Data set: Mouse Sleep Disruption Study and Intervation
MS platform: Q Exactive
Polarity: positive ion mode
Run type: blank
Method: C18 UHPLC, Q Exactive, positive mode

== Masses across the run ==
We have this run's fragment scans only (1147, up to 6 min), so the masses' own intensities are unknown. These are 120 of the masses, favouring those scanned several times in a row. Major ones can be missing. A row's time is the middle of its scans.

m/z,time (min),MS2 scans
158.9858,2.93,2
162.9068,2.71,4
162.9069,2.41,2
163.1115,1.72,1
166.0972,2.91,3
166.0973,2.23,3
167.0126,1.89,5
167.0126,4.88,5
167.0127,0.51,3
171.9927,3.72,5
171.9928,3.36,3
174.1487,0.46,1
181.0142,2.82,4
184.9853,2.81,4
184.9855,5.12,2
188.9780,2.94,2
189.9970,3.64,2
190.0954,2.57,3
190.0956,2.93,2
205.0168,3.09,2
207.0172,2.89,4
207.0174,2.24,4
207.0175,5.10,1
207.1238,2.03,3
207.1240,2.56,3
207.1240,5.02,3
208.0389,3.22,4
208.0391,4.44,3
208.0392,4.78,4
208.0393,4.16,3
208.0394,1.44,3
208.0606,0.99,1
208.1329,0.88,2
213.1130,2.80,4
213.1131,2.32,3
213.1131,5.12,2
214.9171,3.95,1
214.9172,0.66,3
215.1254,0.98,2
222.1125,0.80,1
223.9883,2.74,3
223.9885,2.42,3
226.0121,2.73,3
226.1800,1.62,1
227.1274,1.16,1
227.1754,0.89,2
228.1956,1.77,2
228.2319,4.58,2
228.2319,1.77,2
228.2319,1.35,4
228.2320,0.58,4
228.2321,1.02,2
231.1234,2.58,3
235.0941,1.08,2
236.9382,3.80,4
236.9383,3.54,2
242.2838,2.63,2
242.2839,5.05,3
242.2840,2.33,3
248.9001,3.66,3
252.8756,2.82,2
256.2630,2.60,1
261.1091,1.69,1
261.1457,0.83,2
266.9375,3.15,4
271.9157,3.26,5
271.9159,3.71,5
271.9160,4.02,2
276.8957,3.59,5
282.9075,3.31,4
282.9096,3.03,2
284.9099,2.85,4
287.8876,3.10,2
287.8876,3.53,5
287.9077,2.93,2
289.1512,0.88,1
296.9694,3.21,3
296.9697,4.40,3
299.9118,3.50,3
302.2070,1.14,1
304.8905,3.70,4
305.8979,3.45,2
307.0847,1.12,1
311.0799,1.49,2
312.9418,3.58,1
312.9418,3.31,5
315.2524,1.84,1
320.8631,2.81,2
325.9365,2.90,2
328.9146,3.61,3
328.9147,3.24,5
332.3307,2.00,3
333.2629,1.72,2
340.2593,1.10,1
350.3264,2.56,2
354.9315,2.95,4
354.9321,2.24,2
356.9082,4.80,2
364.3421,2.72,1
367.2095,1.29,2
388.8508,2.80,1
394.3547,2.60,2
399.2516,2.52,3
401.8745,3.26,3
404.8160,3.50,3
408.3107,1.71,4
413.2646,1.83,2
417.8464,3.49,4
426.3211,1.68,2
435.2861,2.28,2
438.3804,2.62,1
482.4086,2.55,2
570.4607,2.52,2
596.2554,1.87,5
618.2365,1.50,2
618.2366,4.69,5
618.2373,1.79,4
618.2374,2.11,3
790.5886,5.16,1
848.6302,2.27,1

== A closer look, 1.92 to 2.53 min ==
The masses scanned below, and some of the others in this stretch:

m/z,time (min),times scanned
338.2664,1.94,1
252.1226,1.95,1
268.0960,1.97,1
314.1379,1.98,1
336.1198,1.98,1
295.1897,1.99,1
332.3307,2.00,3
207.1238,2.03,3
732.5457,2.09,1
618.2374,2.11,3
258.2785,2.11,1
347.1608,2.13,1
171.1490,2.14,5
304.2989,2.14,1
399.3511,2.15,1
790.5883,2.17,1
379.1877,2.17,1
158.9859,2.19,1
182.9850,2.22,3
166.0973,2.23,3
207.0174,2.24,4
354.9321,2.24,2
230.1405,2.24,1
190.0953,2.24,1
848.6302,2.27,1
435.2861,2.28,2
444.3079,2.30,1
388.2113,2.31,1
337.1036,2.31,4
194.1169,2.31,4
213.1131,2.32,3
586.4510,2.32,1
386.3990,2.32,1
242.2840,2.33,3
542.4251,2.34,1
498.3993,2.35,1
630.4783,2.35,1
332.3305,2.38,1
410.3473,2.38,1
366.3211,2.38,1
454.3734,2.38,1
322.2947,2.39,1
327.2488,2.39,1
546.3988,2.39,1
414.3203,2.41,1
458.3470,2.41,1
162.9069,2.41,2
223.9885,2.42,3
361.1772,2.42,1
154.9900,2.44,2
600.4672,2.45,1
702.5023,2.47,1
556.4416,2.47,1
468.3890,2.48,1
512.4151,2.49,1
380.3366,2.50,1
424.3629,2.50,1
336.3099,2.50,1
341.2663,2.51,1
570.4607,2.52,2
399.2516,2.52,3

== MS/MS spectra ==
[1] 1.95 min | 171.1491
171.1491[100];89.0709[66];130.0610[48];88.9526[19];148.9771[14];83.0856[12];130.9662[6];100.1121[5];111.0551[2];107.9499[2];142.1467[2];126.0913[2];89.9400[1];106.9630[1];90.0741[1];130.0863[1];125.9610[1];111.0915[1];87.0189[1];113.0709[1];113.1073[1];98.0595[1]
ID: Likely formula C9H18N2O ([M+H]+, ion C9H19N2O+).

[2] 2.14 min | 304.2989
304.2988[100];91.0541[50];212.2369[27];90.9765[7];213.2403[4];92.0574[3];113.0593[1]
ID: [M]+ of C21H38N: Benzododecinium, CCCCCCCCCCCC[N+](C)(C)Cc1ccccc1, or an isomer much like it. Confidence 0.91. Likely class: Benzene and substituted derivatives.
Assigned peaks:
  91.0541 C7H7+
  212.2369 C14H30N+
  304.2988 precursor
Candidates for C21H38N [M]+, with the chance of each:
  Benzododecinium, CCCCCCCCCCCC[N+](C)(C)Cc1ccccc1, p=0.46
  other, p=0.54

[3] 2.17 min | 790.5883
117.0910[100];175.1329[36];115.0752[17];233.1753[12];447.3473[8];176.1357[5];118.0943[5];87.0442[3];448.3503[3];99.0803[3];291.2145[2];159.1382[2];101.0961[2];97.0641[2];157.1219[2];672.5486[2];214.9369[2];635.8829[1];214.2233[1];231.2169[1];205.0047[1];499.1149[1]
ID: Likely formula C39H80O14 ([M+NH4]+, ion C39H84NO14+). Confidence 0.94. Likely class: Organooxygen compounds.
Assigned peaks:
  115.0752 C6H11O2+
  117.0910 C6H13O2+
  175.1329 C9H19O3+
  233.1753 C12H25O4+
Candidates for C39H80O14 [M+NH4]+, with the chance of each:
  CC(O)COC(C)COC(C)COC(C)COC(C)COC(C)COC(C)COC(C)COC(C)COC(C)COC(C)COC(C)COC(C)CO, p=0.61
  other, p=0.39

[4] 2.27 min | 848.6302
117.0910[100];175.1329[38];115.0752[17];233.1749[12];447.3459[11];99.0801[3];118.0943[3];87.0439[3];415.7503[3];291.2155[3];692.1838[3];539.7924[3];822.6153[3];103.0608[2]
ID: [M+NH4]+ of C42H86O15, probably CC(O)COC(C)COC(C)COC(C)COC(C)COC(C)COC(C)COC(C)COC(C)COC(C)COC(C)COC(C)COC(C)COC(C)CO. Confidence 0.77. Likely class: Organooxygen compounds.
Assigned peaks:
  115.0752 C6H11O2+
  117.0910 C6H13O2+
  175.1329 C9H19O3+
  233.1749 C12H25O4+
  447.3459 C28H47O4+
Candidates for C42H86O15 [M+NH4]+, with the chance of each:
  CC(O)COC(C)COC(C)COC(C)COC(C)COC(C)COC(C)COC(C)COC(C)COC(C)COC(C)COC(C)COC(C)COC(C)CO, p=0.77
  other, p=0.23

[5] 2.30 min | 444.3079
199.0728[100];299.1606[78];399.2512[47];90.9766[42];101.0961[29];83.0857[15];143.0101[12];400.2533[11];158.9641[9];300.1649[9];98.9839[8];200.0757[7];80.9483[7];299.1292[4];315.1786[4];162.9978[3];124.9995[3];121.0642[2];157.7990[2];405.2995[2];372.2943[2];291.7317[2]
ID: Likely formula C20H43O7P ([M+NH4]+, ion C20H47NO7P+). Confidence 0.83.
Assigned peaks:
  83.0857 C6H11+
  98.9839 H4O4P+
  101.0961 C6H13O+
  143.0101 C2H8O5P+
  199.0728 C6H16O5P+
  299.1606 C12H28O6P+
  399.2512 C18H40O7P+
Candidates for C20H43O7P [M+NH4]+, with the chance of each:
  CCCCCCOCCOP(=O)(OCCOCCCC)OCCOCCCC (in silico), p=0.10
  other, p=0.90

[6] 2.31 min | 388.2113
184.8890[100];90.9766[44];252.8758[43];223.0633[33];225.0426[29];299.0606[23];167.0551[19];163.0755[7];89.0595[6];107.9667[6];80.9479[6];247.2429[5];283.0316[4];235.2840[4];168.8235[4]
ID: Best ion formula, uncertain: C22H30NO5+. This scan alone may not settle the call. Some main peaks are unassigned, so the spectrum may be mixed.

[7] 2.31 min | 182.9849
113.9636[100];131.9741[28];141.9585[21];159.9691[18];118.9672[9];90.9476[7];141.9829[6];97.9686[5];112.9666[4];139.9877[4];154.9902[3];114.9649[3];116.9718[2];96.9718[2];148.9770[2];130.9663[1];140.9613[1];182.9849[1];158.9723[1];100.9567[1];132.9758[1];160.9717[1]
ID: Likely inorganic or metal-containing ion. Confidence 0.80.

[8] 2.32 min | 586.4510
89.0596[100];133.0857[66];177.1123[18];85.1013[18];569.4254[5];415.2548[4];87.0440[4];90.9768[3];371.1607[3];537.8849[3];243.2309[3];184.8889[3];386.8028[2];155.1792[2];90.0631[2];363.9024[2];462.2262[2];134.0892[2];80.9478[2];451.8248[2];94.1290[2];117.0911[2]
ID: Tentatively CCCCCCCCCCCOCCOCCOCCOCCOCCOCCOCCOCCOCCO or a related isomer (C29H60O10, [M+NH4]+). Confidence 0.70. Likely class: Organooxygen compounds.
Assigned peaks:
  85.1013 C6H13+
  89.0596 C4H9O2+
  133.0857 C6H13O3+
  177.1123 C8H17O4+
  569.4254 C29H61O10+

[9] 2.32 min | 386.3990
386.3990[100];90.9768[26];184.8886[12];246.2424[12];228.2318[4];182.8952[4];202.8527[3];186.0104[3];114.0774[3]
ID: Best ion formula, uncertain: C24H52NO2+.

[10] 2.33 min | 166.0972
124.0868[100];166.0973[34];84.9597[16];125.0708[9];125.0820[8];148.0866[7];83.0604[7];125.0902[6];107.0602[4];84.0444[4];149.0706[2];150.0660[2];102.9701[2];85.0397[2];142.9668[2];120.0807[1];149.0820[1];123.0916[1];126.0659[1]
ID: Ion formula C8H12N3O+; adduct and structure open. Confidence 0.99.
Assigned peaks:
  83.0604 C4H7N2+
  124.0868 C6H10N3+
  125.0708 C6H9N2O+
  148.0866 C8H10N3+
  166.0973 precursor

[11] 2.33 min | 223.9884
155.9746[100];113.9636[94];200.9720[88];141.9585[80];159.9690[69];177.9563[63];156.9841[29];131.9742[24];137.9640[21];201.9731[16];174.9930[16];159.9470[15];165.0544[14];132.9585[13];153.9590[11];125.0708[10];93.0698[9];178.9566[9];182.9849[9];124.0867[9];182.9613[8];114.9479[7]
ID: Likely inorganic or metal-containing ion. Confidence 0.80.

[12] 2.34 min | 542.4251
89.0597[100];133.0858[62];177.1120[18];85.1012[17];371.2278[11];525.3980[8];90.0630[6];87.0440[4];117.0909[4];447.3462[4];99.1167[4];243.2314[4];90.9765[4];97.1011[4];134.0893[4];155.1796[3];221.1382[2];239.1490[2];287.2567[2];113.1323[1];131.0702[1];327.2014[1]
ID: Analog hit: Polidocanol | CCCCCCCCCCCCOCCOCCOCCOCCOCCOCCOCCOCCOCCO | [M+NH4]+ | delta -58.0419 | -C3H6O. Ion C27H60NO9+, neutral C27H56O9. The formula is firmer than the structure.
Assigned peaks:
  85.1012 C6H13+
  87.0440 C4H7O2+
  89.0597 C4H9O2+
  97.1011 C7H13+
  99.1167 C7H15+
  113.1323 C8H17+
  117.0909 C6H13O2+
  131.0702 C6H11O3+
  133.0858 C6H13O3+
  155.1796 C11H23+
  177.1120 C8H17O4+
  221.1382 C10H21O5+
  239.1490 C10H23O6+
  243.2314 C15H31O2+
  327.2014 C14H31O8+
  371.2278 C16H35O9+
  525.3980 C27H57O9+

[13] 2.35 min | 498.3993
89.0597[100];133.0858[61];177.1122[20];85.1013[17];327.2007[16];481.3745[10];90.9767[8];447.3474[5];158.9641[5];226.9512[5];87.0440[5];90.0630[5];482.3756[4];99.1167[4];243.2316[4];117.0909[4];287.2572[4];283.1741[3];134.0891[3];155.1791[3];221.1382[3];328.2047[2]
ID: Tentatively CCCCCCCCCCCOCCOCCOCCOCCOCCOCCOCCO or a related isomer (C25H52O8, [M+NH4]+). Confidence 0.56. Likely class: Organooxygen compounds.
Assigned peaks:
  85.1013 C6H13+
  87.0440 C4H7O2+
  89.0597 C4H9O2+
  133.0858 C6H13O3+
  177.1122 C8H17O4+
  327.2007 C14H31O8+
  481.3745 C25H53O8+

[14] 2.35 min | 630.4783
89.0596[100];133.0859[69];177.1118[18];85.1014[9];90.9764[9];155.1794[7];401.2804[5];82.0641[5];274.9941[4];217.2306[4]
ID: Best ion formula, uncertain: C31H68NO11+. Confidence 0.78. Likely class: Organooxygen compounds.
Assigned peaks:
  85.1014 C6H13+
  89.0596 C4H9O2+
  133.0859 C6H13O3+
  155.1794 C11H23+
  177.1118 C8H17O4+

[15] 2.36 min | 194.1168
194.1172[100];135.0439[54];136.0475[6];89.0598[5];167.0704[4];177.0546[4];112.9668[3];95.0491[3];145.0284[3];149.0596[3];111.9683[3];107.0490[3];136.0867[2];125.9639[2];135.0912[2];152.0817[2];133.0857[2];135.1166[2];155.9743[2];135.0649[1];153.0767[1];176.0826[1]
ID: Ion formula C11H16NO2+; adduct and structure open. This scan alone may not settle the call. Confidence 0.95.
Assigned peaks:
  95.0491 C6H7O+
  107.0490 C7H7O+
  135.0439 C8H7O2+
  149.0596 C9H9O2+
  194.1172 precursor

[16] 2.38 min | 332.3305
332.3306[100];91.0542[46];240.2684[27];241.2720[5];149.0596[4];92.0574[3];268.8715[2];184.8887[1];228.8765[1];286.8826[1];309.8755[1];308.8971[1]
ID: [M]+ of C23H42N: Benzyl-dimethyl-tetradecylammonium, CCCCCCCCCCCCCC[N+](C)(C)Cc1ccccc1, or an isomer much like it. Confidence 0.95. Likely class: Benzene and substituted derivatives.
Assigned peaks:
  91.0542 C7H7+
  240.2684 C16H34N+
  332.3306 precursor

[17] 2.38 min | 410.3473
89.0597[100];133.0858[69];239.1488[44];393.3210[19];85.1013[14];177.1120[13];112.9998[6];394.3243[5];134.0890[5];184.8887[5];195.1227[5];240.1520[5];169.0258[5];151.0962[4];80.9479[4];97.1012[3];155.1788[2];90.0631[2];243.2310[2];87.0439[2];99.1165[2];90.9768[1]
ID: Tentatively 2-[2-[2-[2-(2-undecoxyethoxy)ethoxy]ethoxy]ethoxy]ethanol, CCCCCCCCCCCOCCOCCOCCOCCOCCO or a related isomer (C21H44O6, [M+NH4]+). Confidence 0.66. Likely class: Organooxygen compounds.
Assigned peaks:
  85.1013 C6H13+
  151.0962 C6H15O4+
  195.1227 C8H19O5+
  239.1488 C10H23O6+
  393.3210 C21H45O6+

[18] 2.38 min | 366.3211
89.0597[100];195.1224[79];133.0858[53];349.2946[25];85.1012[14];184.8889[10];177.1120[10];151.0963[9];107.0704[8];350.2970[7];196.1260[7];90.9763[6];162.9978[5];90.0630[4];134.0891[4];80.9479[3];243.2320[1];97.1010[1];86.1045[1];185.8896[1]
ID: Likely formula C19H40O5 ([M+NH4]+, ion C19H44NO5+). Confidence 0.99. Likely class: Organooxygen compounds.
Assigned peaks:
  85.1012 C6H13+
  107.0704 C4H11O3+
  151.0963 C6H15O4+
  195.1224 C8H19O5+
  349.2946 C19H41O5+
Candidates for C19H40O5 [M+NH4]+, with the chance of each:
  2-[2-[2-(2-undecoxyethoxy)ethoxy]ethoxy]ethanol, CCCCCCCCCCCOCCOCCOCCOCCO, p=0.49
  other, p=0.51

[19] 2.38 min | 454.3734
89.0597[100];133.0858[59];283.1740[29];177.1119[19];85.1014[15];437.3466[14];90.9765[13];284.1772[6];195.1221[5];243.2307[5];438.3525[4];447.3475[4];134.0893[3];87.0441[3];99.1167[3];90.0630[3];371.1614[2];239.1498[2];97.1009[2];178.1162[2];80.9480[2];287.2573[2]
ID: Tentatively CCCCCCCCCCCOCCOCCOCCOCCOCCOCCO or a related isomer (C23H48O7, [M+NH4]+). Confidence 0.65. Likely class: Organooxygen compounds.
Assigned peaks:
  85.1014 C6H13+
  89.0597 C4H9O2+
  133.0858 C6H13O3+
  177.1119 C8H17O4+
  195.1221 C8H19O5+
  243.2307 C15H31O2+
  283.1740 C12H27O7+
  437.3466 C23H49O7+

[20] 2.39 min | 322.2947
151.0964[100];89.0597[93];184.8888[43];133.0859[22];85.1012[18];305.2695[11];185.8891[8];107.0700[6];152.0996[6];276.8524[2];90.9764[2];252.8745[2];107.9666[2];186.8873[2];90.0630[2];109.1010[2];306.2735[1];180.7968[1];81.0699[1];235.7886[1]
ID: Tentatively 2-[2-(2-undecoxyethoxy)ethoxy]ethanol, CCCCCCCCCCCOCCOCCOCCO or a related isomer (C17H36O4, [M+NH4]+). Confidence 0.67.
Assigned peaks:
  85.1012 C6H13+
  107.0700 C4H11O3+
  151.0964 C6H15O4+
  305.2695 C17H37O4+

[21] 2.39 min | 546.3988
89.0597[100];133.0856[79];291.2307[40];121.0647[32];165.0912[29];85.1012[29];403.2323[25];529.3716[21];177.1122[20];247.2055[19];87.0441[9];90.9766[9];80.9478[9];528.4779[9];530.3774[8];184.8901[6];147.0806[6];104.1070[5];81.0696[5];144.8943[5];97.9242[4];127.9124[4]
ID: Ion formula C29H56NO8+; adduct and structure open. Confidence 1.00.
Assigned peaks:
  81.0696 C6H9+
  85.1012 C6H13+
  87.0441 C4H7O2+
  121.0647 C8H9O+
  147.0806 C10H11O+
  165.0912 C10H13O2+
  247.2055 C17H27O+
  291.2307 C19H31O2+
  403.2323 C20H35O8+
  529.3716 C29H53O8+

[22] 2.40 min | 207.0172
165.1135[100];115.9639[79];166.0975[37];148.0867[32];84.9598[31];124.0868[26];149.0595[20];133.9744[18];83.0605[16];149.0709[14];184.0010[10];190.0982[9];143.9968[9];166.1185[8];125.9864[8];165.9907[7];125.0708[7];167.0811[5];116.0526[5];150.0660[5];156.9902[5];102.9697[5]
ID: No confident match or formula.

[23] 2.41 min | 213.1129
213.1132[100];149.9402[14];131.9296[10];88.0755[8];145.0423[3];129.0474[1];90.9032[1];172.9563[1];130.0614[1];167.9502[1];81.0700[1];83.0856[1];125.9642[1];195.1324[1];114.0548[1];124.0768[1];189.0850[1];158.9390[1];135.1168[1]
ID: No annotation.

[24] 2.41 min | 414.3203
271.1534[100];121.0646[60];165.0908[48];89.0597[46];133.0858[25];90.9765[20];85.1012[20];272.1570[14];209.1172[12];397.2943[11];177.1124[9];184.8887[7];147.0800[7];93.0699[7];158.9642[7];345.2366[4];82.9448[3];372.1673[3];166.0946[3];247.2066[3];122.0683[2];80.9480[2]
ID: Likely formula C23H40O5 ([M+NH4]+, ion C23H44NO5+). Confidence 0.98.
Assigned peaks:
  85.1012 C6H13+
  93.0699 C7H9+
  121.0646 C8H9O+
  147.0800 C10H11O+
  165.0908 C10H13O2+
  209.1172 C12H17O3+
  271.1534 C14H23O5+
  397.2943 C23H41O5+

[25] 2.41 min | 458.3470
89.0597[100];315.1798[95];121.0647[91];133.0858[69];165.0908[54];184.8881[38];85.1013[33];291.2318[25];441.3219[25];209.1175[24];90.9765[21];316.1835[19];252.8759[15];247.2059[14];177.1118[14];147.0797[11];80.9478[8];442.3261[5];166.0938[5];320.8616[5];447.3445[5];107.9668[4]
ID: Likely formula C25H44O6 ([M+NH4]+, ion C25H48NO6+). Confidence 0.97. Likely class: Benzene and substituted derivatives.
Assigned peaks:
  85.1013 C6H13+
  121.0647 C8H9O+
  147.0797 C10H11O+
  165.0908 C10H13O2+
  209.1175 C12H17O3+
  247.2059 C17H27O+
  315.1798 C16H27O6+
  441.3219 C25H45O6+
Candidates for C25H44O6 [M+NH4]+, with the chance of each:
  CCCCCCC(C)(C)c1ccc(OCCOCCOCCOCCOCCO)cc1, p=0.28
  CCCCCCCCCc1ccc(OCCOCCOCCOCCOCCO)cc1, p=0.14
  other, p=0.58

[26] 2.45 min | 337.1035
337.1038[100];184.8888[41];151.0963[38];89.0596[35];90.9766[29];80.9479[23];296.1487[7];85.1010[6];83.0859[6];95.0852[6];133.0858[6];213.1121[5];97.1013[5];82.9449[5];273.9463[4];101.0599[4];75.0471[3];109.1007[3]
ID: Best ion formula, uncertain: C18H18NaO5+. This ion alone may not settle the call.

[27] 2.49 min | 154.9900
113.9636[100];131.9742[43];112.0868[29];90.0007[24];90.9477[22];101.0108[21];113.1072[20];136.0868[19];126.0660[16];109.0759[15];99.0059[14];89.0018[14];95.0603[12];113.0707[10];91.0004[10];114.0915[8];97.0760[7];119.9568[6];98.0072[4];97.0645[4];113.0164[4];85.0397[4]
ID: Reads as iron adduct ion (FeC4H7N2O+). Confidence 0.96.

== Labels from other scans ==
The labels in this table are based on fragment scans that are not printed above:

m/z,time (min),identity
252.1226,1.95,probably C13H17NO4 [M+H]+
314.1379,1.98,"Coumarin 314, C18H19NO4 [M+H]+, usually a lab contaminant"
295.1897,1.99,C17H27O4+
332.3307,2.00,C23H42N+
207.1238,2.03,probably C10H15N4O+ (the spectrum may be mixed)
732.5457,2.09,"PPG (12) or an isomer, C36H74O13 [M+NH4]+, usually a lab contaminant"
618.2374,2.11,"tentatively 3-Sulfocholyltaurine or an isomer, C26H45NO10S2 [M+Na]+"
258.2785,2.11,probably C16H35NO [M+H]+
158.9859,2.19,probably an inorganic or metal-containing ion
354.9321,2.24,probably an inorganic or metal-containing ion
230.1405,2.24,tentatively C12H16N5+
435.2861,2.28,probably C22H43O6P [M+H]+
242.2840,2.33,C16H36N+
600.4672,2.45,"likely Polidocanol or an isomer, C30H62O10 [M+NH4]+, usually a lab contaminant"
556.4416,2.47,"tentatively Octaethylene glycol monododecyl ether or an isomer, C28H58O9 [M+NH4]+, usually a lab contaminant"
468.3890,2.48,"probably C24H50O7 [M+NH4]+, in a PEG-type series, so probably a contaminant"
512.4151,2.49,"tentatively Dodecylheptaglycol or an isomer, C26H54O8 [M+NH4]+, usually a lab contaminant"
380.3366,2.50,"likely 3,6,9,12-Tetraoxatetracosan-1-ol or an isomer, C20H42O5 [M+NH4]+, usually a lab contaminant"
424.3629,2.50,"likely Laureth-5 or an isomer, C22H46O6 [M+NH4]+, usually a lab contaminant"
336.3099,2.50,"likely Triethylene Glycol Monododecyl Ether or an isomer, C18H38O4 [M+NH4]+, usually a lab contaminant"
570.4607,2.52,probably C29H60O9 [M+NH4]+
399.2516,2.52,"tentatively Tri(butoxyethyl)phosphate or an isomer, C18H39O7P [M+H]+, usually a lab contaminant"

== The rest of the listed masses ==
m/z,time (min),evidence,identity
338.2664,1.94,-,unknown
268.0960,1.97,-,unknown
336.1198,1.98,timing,"probably [M+Na]+ of the molecule that gives 314.1379 (Coumarin 314), usually a lab contaminant"
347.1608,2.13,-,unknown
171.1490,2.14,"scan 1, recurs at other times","probably C9H18N2O [M+H]+ (perhaps background, or a peak's tail)"
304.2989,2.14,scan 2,"Benzododecinium or an isomer, C21H38N [M]+, usually a lab contaminant"
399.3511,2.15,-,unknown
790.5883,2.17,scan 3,probably C39H80O14 [M+NH4]+
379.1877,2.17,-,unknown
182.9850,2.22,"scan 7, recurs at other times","probably an inorganic or metal-containing ion (perhaps background, or a peak's tail)"
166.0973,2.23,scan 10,C8H12N3O+
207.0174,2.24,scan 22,unknown
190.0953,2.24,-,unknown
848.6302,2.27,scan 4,"likely CC(O)COC(C)COC(C)COC(C)COC(C)COC(C)COC(C)COC(C)COC(C)COC(C)COC(C)COC(C)COC(C)COC(C)CO, C42H86O15 [M+NH4]+, usually a lab contaminant"
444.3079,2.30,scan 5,probably C20H43O7P [M+NH4]+
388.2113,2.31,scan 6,tentatively C22H30NO5+ (the spectrum may be mixed)
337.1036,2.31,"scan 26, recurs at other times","tentatively C18H18NaO5+ (perhaps background, or a peak's tail)"
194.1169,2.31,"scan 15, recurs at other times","probably C11H16NO2+ (perhaps background, or a peak's tail)"
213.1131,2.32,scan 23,unknown
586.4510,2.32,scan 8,"tentatively CCCCCCCCCCCOCCOCCOCCOCCOCCOCCOCCOCCOCCO or an isomer, C29H60O10 [M+NH4]+, usually a lab contaminant"
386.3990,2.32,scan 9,tentatively C24H52NO2+
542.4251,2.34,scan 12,"probably C27H56O9 [M+NH4]+, in a PEG-type series, so probably a contaminant"
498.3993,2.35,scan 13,"tentatively CCCCCCCCCCCOCCOCCOCCOCCOCCOCCOCCO or an isomer, C25H52O8 [M+NH4]+, usually a lab contaminant"
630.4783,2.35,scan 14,"tentatively C31H68NO11+, in a PEG-type series, so probably a contaminant"
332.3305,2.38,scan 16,"Benzyl-dimethyl-tetradecylammonium or an isomer, C23H42N [M]+, usually a lab contaminant"
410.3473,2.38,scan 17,"tentatively 2-[2-[2-[2-(2-undecoxyethoxy)ethoxy]ethoxy]ethoxy]ethanol or an isomer, C21H44O6 [M+NH4]+, usually a lab contaminant"
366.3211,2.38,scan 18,"probably C19H40O5 [M+NH4]+, in a PEG-type series, so probably a contaminant"
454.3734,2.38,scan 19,"tentatively CCCCCCCCCCCOCCOCCOCCOCCOCCOCCO or an isomer, C23H48O7 [M+NH4]+, usually a lab contaminant"
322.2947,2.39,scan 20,"tentatively 2-[2-(2-undecoxyethoxy)ethoxy]ethanol or an isomer, C17H36O4 [M+NH4]+, usually a lab contaminant"
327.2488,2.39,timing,"probably [M+Na]+ of the molecule that gives 322.2947 (tentatively 2-[2-(2-undecoxyethoxy)ethoxy]ethanol or an isomer), usually a lab contaminant"
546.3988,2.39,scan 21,C29H56NO8+
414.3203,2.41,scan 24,probably C23H40O5 [M+NH4]+
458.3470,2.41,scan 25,probably C25H44O6 [M+NH4]+
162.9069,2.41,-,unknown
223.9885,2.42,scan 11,probably an inorganic or metal-containing ion
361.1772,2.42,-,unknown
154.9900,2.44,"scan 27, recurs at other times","probably an iron adduct ion (perhaps background, or a peak's tail)"
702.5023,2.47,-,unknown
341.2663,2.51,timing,"probably [M+Na]+ of the molecule that gives 336.3099 (likely Triethylene Glycol Monododecyl Ether or an isomer), usually a lab contaminant"

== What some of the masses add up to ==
- At 1.98 min, 2 masses probably come from one molecule, Coumarin 314 (C18H19NO4), usually a lab contaminant: 314.1379 [M+H]+ and 336.1198 [M+Na]+.
- At 2.39 min, 2 masses probably come from one molecule, tentatively 2-[2-(2-undecoxyethoxy)ethoxy]ethanol or an isomer (C17H36O4), usually a lab contaminant: 322.2947 [M+NH4]+ and 327.2488 [M+Na]+.
- At 2.50 min, 2 masses probably come from one molecule, likely Triethylene Glycol Monododecyl Ether or an isomer (C18H38O4), usually a lab contaminant: 336.3099 [M+NH4]+ and 341.2663 [M+Na]+.